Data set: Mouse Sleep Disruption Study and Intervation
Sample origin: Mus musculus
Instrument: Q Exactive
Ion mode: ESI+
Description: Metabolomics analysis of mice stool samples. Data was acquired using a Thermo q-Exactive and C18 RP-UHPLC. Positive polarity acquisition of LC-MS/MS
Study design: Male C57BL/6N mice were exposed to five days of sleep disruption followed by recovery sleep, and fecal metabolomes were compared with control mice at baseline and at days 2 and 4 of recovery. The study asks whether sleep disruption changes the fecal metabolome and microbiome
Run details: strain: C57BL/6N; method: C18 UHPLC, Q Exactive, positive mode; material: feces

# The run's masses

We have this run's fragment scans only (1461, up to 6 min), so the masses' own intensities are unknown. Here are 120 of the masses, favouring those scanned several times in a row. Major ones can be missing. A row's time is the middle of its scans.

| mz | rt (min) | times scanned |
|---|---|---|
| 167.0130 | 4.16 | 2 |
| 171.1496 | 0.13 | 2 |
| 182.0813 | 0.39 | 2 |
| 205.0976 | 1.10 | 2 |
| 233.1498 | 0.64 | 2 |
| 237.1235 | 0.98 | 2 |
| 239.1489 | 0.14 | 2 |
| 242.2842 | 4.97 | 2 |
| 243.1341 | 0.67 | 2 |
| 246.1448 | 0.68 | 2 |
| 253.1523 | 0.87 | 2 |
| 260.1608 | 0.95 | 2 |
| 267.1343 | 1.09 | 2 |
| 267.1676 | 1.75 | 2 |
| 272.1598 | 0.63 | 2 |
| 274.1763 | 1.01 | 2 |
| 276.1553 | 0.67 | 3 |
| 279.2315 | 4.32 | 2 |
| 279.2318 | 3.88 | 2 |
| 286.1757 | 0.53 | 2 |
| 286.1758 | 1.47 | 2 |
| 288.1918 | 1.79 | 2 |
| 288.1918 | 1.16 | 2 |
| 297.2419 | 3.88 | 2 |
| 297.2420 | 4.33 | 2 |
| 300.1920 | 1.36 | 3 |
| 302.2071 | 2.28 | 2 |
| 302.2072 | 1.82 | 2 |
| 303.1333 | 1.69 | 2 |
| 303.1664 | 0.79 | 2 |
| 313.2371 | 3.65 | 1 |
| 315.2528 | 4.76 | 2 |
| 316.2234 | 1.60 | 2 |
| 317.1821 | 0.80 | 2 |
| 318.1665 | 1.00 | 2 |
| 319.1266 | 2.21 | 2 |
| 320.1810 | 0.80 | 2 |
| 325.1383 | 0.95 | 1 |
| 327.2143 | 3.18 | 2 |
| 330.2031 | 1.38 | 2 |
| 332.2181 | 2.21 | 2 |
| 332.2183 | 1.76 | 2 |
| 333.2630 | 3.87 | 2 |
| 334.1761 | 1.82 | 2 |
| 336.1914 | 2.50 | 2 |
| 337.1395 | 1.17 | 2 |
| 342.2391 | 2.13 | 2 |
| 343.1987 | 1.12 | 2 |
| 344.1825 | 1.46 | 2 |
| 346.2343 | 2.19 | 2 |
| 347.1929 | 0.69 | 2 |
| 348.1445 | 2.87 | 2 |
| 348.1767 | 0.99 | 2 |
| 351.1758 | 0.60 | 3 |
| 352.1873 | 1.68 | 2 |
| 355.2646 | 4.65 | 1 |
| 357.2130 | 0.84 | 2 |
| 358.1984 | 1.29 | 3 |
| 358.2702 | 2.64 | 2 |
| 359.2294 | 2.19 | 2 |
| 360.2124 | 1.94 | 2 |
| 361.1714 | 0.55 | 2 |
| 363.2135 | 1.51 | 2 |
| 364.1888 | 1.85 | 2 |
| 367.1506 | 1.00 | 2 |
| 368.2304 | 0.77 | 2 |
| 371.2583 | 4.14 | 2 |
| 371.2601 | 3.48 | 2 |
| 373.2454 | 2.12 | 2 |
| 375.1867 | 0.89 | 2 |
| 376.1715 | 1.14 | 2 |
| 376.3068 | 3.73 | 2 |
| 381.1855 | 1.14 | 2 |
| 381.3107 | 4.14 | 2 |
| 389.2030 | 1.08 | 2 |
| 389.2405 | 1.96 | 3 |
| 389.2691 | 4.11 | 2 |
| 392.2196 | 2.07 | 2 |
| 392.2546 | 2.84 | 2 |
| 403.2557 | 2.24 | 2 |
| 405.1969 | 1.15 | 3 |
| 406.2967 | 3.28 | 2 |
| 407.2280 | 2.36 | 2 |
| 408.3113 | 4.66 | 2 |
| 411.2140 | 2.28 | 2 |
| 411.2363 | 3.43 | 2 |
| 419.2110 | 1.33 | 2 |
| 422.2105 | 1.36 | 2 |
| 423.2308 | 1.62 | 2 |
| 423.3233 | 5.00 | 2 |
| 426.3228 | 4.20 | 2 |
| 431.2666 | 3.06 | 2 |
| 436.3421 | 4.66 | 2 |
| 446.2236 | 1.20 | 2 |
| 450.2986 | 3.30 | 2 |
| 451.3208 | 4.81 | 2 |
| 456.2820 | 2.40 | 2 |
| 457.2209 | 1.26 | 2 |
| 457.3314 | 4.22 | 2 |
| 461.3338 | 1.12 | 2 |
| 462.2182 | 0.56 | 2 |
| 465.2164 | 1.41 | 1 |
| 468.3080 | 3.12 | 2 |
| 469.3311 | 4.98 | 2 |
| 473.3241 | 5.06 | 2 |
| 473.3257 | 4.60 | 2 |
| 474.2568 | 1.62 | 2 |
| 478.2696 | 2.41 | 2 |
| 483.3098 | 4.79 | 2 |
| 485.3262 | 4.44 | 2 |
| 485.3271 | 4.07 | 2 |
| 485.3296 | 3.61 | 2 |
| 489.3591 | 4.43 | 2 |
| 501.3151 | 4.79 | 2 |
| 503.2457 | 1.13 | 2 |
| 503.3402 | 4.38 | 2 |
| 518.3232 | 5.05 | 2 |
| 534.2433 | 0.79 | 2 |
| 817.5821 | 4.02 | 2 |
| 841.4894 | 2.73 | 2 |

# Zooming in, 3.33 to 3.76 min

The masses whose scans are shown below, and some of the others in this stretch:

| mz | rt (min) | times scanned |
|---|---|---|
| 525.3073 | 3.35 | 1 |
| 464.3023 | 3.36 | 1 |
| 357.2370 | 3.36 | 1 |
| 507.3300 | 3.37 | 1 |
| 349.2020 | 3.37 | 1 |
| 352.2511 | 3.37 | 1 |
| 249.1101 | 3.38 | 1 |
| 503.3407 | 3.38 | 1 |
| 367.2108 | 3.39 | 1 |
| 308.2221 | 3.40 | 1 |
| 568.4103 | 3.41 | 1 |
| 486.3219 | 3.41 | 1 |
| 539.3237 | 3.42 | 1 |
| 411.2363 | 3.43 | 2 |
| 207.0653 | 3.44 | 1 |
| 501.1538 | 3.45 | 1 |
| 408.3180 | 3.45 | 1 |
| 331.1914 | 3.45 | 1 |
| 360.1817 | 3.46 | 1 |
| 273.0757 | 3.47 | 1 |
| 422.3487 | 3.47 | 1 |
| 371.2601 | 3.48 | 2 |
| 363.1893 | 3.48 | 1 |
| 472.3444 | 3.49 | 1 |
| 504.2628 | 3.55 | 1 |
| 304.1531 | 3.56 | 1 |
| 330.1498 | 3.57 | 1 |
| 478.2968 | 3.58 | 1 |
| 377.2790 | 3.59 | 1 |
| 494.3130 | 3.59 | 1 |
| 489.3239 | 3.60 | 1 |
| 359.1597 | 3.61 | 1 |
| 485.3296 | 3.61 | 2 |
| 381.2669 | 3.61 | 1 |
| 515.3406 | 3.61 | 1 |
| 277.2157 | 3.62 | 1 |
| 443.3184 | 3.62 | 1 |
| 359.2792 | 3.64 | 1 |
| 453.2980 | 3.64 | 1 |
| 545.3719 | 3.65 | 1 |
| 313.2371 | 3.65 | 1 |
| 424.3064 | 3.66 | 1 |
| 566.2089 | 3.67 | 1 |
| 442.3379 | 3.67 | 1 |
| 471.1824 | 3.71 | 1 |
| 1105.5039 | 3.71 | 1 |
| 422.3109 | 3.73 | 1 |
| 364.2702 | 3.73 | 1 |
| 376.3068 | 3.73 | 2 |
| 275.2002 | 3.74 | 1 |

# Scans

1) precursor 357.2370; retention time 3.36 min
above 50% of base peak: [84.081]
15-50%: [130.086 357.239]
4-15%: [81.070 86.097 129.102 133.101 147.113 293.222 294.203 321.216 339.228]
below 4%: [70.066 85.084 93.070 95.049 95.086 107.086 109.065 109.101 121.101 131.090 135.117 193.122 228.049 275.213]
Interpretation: Level 3: related to FA 11:1 amide of lysine, with +CO2 (+43.9898 Da). 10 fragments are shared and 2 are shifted. So [M+H]+ of C18H32N2O5. Likely change: a carboxyl group added. The formula is firmer than the structure.
Peak formulas, by exact mass: 357.239: C18H33N2O5+ precursor; 193.122: C12H17O2+ (C6H16N2O3 lost); 147.113: C6H15N2O2+; 130.086: C6H12NO2+; 129.102: C6H13N2O+; 121.101: C9H13+; 107.086: C8H11+; 95.086: C7H11+; 93.070: C7H9+; 84.081: C5H10N+; 81.070: C6H9+

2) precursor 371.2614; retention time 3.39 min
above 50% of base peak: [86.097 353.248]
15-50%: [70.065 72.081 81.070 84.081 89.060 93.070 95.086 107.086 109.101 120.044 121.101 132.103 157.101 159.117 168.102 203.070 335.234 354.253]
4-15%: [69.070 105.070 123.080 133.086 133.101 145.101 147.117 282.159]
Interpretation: By mass alone: 159.117 C12H15+, 157.101 C12H13+, 147.117 C11H15+, 145.101 C11H13+, 133.101 C10H13+, 132.103 C6H14NO2+, 121.101 C9H13+, 109.101 C8H13+, 107.086 C8H11+, 105.070 C8H9+, 95.086 C7H11+, 93.070 C7H9+, 89.060 C4H9O2+, 86.097 C5H12N+, 84.081 C5H10N+, 81.070 C6H9+, 72.081 C4H10N+, 70.065 C4H8N+, 69.070 C5H9+.

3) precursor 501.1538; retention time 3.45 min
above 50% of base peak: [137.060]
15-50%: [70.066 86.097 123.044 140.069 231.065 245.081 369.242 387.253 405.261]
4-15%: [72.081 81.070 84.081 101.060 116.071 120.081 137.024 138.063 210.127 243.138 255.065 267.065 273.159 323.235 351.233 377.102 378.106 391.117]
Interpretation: By mass alone: 116.071 C5H10NO2+, 86.097 C5H12N+, 84.081 C5H10N+, 72.081 C4H10N+, 70.066 C4H8N+.

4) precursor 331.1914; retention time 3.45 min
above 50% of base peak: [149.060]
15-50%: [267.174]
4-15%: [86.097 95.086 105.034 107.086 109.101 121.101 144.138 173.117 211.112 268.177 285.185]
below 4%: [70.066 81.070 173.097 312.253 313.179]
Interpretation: Ion formula C20H27O4+; adduct and structure open.
Peak formulas, by exact mass: 285.185: C19H25O2+ (CH2O2 lost); 267.174: C19H23O+ (CH2O2 + H2O lost); 211.112: C15H15O+ (C5H12O3 lost); 173.117: C9H17O3+ (C11H10O lost); 149.060: C9H9O2+ (C11H18O2 lost); 121.101: C9H13+; 109.101: C8H13+; 107.086: C8H11+; 105.034: C7H5O+; 95.086: C7H11+

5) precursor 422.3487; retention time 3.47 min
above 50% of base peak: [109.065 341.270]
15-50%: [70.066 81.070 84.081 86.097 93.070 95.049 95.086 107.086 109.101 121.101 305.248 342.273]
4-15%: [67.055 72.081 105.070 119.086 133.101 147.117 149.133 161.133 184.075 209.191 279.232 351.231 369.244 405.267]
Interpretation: By mass alone: 161.133 C12H17+, 149.133 C11H17+, 147.117 C11H15+, 133.101 C10H13+, 121.101 C9H13+, 119.086 C9H11+, 109.101 C8H13+, 107.086 C8H11+, 105.070 C8H9+, 95.086 C7H11+, 93.070 C7H9+, 86.097 C5H12N+, 84.081 C5H10N+, 81.070 C6H9+, 72.081 C4H10N+, 70.066 C4H8N+, 67.055 C5H7+. Candidate ion formulas, none certain: C22H48NO6+ 0.38.

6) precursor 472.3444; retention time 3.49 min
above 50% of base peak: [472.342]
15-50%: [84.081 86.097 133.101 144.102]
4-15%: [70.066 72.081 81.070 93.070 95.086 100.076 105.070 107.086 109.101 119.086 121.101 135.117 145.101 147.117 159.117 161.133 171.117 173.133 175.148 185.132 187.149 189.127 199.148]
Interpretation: Level 4: C29H46NO4+.
Peak formulas, by exact mass: 472.342: C29H46NO4+ precursor; 199.148: C15H19+; 189.127: C13H17O+; 187.149: C14H19+; 185.132: C14H17+; 175.148: C13H19+; 173.133: C13H17+; 171.117: C13H15+; 161.133: C12H17+; 159.117: C12H15+; 147.117: C11H15+; 145.101: C11H13+; 144.102: C7H14NO2+; 135.117: C10H15+; 133.101: C10H13+; 121.101: C9H13+; 119.086: C9H11+; 109.101: C8H13+; 107.086: C8H11+; 105.070: C8H9+; 100.076: C5H10NO+; 95.086: C7H11+; 93.070: C7H9+; 86.097: C5H12N+; 84.081: C5H10N+; 81.070: C6H9+; 72.081: C4H10N+; 70.066: C4H8N+

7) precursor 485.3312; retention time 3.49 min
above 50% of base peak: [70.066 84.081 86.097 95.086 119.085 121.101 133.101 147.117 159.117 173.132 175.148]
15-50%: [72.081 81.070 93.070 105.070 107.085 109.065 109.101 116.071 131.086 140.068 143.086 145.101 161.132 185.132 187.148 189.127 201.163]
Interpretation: By mass alone: 173.132 C13H17+, 161.132 C12H17+, 159.117 C12H15+, 147.117 C11H15+, 145.101 C11H13+, 143.086 C11H11+, 133.101 C10H13+, 131.086 C10H11+, 121.101 C9H13+, 119.085 C9H11+, 116.071 C5H10NO2+, 109.101 C8H13+, 107.085 C8H11+, 105.070 C8H9+, 95.086 C7H11+, 93.070 C7H9+, 86.097 C5H12N+, 84.081 C5H10N+, 81.070 C6H9+, 72.081 C4H10N+, 70.066 C4H8N+.

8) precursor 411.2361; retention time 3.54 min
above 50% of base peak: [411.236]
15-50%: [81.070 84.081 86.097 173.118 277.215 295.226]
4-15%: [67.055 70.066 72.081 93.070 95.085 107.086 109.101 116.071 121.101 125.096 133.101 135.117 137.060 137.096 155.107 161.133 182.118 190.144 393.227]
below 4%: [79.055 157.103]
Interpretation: Neutral losses: H2O to 393.227. By mass alone: 161.133 C12H17+, 135.117 C10H15+, 133.101 C10H13+, 121.101 C9H13+, 116.071 C5H10NO2+, 109.101 C8H13+, 107.086 C8H11+, 95.085 C7H11+, 93.070 C7H9+, 86.097 C5H12N+, 84.081 C5H10N+, 81.070 C6H9+, 79.055 C6H7+, 72.081 C4H10N+, 70.066 C4H8N+, 67.055 C5H7+.

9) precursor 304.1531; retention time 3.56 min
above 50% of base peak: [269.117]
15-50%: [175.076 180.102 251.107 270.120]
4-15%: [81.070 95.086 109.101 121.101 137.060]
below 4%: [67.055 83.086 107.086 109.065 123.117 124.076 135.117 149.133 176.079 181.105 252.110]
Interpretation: Ion formula C17H22NO4+; adduct and structure open.
Peak formulas, by exact mass: 269.117: C17H17O3+ (H2O + NH3 lost); 251.107: C17H15O2+ (2 H2O + NH3 lost); 180.102: C10H14NO2+ (C7H8O2 lost); 175.076: C11H11O2+ (C6H11NO2 lost); 137.060: C8H9O2+ (C9H13NO2 lost); 121.101: C9H13+ (C8H9NO4 lost); 109.101: C8H13+ (C9H9NO4 lost); 95.086: C7H11+; 81.070: C6H9+

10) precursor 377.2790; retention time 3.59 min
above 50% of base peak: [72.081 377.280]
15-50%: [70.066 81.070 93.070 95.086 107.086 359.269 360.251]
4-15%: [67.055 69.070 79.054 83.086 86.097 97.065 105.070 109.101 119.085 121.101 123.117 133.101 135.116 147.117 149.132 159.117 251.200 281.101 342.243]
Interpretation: Best ion formula, uncertain: C22H37N2O3+.
Peak formulas, by exact mass: 377.280: C22H37N2O3+ precursor; 359.269: C22H35N2O2+ (H2O lost); 342.243: C22H32NO2+ (H2O + NH3 lost); 251.200: C16H27O2+ (C6H10N2O lost); 159.117: C12H15+; 149.132: C11H17+; 147.117: C11H15+; 135.116: C10H15+; 133.101: C10H13+; 123.117: C9H15+; 121.101: C9H13+; 119.085: C9H11+; 109.101: C8H13+; 107.086: C8H11+; 105.070: C8H9+; 97.065: C6H9O+; 95.086: C7H11+; 93.070: C7H9+; 86.097: C5H12N+; 83.086: C6H11+; 81.070: C6H9+; 79.054: C6H7+; 72.081: C4H10N+; 70.066: C4H8N+; 69.070: C5H9+; 67.055: C5H7+

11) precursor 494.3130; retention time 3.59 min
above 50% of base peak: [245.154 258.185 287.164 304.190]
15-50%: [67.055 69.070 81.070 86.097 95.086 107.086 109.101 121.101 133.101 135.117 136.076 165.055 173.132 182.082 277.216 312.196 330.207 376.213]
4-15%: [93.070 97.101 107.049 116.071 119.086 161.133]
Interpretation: C27H44NO7+; most likely C27H43NO7 as [M+H]+. No structure assigned. Likely class: Carboxylic acids and derivatives. A better scan would help confirm this.
Peak formulas, by exact mass: 376.213: C21H30NO5+ (C6H14O2 lost); 330.207: C20H28NO3+ (C7H16O4 lost); 312.196: C17H28O5+•; 304.190: C18H26NO3+ (C9H18O4 lost); 287.164: C18H23O3+; 277.216: C18H29O2+; 258.185: C17H24NO+; 245.154: C16H21O2+; 182.082: C9H12NO3+; 173.132: C13H17+; 165.055: C9H9O3+; 161.133: C12H17+; 136.076: C8H10NO+; 135.117: C10H15+; 133.101: C10H13+; 121.101: C9H13+; 119.086: C9H11+; 116.071: C5H10NO2+; 109.101: C8H13+; 107.086: C8H11+; 107.049: C7H7O+; 97.101: C7H13+; 95.086: C7H11+; 93.070: C7H9+; 86.097: C5H12N+; 81.070: C6H9+; 69.070: C5H9+; 67.055: C5H7+

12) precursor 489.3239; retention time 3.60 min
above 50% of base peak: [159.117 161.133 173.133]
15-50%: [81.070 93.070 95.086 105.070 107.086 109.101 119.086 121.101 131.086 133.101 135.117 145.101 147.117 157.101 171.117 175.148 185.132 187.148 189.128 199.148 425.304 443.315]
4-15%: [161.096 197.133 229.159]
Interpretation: By mass alone: 173.133 C13H17+, 171.117 C13H15+, 161.133 C12H17+, 159.117 C12H15+, 157.101 C12H13+, 147.117 C11H15+, 145.101 C11H13+, 135.117 C10H15+, 133.101 C10H13+, 131.086 C10H11+, 121.101 C9H13+, 119.086 C9H11+, 109.101 C8H13+, 107.086 C8H11+, 105.070 C8H9+, 95.086 C7H11+, 93.070 C7H9+, 81.070 C6H9+.

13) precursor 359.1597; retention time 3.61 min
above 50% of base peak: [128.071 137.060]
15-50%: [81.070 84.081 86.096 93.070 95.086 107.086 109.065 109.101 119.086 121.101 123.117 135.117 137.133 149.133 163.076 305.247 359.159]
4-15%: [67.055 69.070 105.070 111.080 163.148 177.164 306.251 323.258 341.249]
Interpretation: By mass alone: 163.148 C12H19+, 149.133 C11H17+, 137.133 C10H17+, 135.117 C10H15+, 123.117 C9H15+, 121.101 C9H13+, 119.086 C9H11+, 109.101 C8H13+, 107.086 C8H11+, 105.070 C8H9+, 95.086 C7H11+, 93.070 C7H9+, 86.096 C5H12N+, 84.081 C5H10N+, 81.070 C6H9+, 69.070 C5H9+, 67.055 C5H7+. Candidate ion formulas, none certain: C19H23N2O5+ 0.22.

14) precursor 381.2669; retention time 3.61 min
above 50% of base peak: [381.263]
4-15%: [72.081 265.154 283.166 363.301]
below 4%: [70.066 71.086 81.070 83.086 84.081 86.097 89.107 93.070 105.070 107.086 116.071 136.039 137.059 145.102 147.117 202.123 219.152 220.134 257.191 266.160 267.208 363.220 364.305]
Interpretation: By mass alone: 147.117 C11H15+, 145.102 C11H13+, 116.071 C5H10NO2+, 107.086 C8H11+, 105.070 C8H9+, 93.070 C7H9+, 89.107 C4H13N2+, 86.097 C5H12N+, 84.081 C5H10N+, 83.086 C6H11+, 81.070 C6H9+, 72.081 C4H10N+, 71.086 C5H11+, 70.066 C4H8N+.

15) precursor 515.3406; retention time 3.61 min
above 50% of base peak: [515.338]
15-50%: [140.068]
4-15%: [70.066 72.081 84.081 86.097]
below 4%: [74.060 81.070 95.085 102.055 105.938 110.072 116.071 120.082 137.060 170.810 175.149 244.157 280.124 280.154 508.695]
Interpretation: By mass alone: 116.071 C5H10NO2+, 102.055 C4H8NO2+, 95.085 C7H11+, 86.097 C5H12N+, 84.081 C5H10N+, 81.070 C6H9+, 74.060 C3H8NO+, 72.081 C4H10N+, 70.066 C4H8N+.

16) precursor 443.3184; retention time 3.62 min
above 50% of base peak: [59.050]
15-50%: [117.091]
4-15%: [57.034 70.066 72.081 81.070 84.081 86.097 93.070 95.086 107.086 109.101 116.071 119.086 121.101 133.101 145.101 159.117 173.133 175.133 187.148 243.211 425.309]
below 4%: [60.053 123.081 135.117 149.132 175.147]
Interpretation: Ion formula C28H43O4+; adduct and structure open.
Peak formulas, by exact mass: 243.211: C18H27+; 187.148: C14H19+; 175.133: C9H19O3+; 173.133: C13H17+; 159.117: C12H15+; 145.101: C11H13+; 133.101: C10H13+; 121.101: C9H13+; 119.086: C9H11+; 117.091: C6H13O2+; 109.101: C8H13+; 107.086: C8H11+; 95.086: C7H11+; 93.070: C7H9+; 81.070: C6H9+; 59.050: C3H7O+; 57.034: C3H5O+

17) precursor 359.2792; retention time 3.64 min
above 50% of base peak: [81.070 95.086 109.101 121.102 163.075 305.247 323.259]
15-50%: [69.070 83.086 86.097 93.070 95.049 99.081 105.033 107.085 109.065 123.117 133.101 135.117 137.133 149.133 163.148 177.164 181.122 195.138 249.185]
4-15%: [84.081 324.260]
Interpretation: Neutral losses: 2 H2O to 323.259, 3 H2O to 305.247. By mass alone: 163.148 C12H19+, 149.133 C11H17+, 137.133 C10H17+, 135.117 C10H15+, 133.101 C10H13+, 123.117 C9H15+, 121.102 C9H13+, 109.101 C8H13+, 107.085 C8H11+, 95.086 C7H11+, 93.070 C7H9+, 86.097 C5H12N+, 84.081 C5H10N+, 83.086 C6H11+, 81.070 C6H9+, 69.070 C5H9+.

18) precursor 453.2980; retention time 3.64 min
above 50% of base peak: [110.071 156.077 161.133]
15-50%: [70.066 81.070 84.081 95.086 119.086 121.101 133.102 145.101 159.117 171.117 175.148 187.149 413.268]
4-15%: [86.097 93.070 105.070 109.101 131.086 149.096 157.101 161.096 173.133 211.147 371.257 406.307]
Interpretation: By mass alone: 173.133 C13H17+, 171.117 C13H15+, 161.133 C12H17+, 159.117 C12H15+, 157.101 C12H13+, 145.101 C11H13+, 133.102 C10H13+, 131.086 C10H11+, 121.101 C9H13+, 119.086 C9H11+, 109.101 C8H13+, 105.070 C8H9+, 95.086 C7H11+, 93.070 C7H9+, 86.097 C5H12N+, 84.081 C5H10N+, 81.070 C6H9+, 70.066 C4H8N+.

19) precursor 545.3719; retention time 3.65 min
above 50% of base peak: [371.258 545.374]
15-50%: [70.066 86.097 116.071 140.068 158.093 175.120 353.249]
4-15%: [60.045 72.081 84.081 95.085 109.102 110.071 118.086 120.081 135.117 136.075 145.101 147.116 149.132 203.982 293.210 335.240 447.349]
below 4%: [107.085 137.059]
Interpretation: By mass alone: 149.132 C11H17+, 147.116 C11H15+, 145.101 C11H13+, 135.117 C10H15+, 118.086 C5H12NO2+, 116.071 C5H10NO2+, 109.102 C8H13+, 107.085 C8H11+, 95.085 C7H11+, 86.097 C5H12N+, 84.081 C5H10N+, 72.081 C4H10N+, 70.066 C4H8N+, 60.045 C2H6NO+.

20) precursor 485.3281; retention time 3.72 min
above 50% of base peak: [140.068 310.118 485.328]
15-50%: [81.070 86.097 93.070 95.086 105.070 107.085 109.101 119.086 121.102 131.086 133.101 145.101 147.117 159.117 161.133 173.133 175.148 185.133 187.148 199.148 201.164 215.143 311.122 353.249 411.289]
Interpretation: By mass alone: 173.133 C13H17+, 161.133 C12H17+, 159.117 C12H15+, 147.117 C11H15+, 145.101 C11H13+, 133.101 C10H13+, 131.086 C10H11+, 121.102 C9H13+, 119.086 C9H11+, 109.101 C8H13+, 107.085 C8H11+, 105.070 C8H9+, 95.086 C7H11+, 93.070 C7H9+, 86.097 C5H12N+, 81.070 C6H9+.

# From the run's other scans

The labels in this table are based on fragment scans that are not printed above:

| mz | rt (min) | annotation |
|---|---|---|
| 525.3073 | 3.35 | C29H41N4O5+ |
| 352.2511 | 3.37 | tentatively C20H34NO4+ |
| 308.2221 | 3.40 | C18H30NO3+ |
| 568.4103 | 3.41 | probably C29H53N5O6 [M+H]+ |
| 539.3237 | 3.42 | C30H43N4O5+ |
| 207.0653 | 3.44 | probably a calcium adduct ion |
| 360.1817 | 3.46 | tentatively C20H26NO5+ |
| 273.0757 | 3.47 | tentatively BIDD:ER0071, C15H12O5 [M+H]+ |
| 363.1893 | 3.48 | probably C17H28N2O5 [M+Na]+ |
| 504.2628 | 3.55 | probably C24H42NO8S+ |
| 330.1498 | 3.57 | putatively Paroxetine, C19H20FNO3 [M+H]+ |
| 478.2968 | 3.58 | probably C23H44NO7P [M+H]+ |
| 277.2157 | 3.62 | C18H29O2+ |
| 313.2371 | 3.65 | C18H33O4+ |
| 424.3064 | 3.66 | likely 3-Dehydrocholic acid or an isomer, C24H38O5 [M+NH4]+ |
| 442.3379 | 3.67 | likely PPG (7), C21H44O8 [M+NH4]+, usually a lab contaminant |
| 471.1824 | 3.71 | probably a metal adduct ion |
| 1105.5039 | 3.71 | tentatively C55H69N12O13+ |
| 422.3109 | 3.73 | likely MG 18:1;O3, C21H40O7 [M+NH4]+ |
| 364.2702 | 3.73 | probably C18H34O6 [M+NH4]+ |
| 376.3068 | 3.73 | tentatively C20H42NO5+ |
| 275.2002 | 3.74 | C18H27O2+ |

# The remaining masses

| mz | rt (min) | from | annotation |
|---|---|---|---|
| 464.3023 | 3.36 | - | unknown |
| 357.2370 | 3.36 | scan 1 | probably C18H32N2O5 [M+H]+ |
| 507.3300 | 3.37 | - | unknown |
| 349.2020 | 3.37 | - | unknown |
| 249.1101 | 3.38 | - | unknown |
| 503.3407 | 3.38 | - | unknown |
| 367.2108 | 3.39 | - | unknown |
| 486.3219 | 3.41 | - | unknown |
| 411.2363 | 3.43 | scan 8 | unknown |
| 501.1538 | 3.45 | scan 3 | unknown |
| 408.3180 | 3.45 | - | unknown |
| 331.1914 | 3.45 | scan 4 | C20H27O4+ |
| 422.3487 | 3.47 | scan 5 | unknown |
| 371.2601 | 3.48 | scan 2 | unknown |
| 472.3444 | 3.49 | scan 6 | C29H46NO4+ |
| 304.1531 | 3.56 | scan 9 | C17H22NO4+ |
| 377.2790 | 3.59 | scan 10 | tentatively C22H37N2O3+ |
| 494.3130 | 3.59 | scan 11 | probably C27H43NO7 [M+H]+ |
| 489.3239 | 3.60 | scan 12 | unknown |
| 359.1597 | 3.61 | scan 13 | unknown |
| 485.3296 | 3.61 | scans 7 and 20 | unknown |
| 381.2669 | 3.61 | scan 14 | unknown |
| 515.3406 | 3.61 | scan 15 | unknown |
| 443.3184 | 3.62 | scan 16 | C28H43O4+ |
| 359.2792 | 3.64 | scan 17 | unknown |
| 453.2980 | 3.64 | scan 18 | unknown |
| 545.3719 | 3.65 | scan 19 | unknown |
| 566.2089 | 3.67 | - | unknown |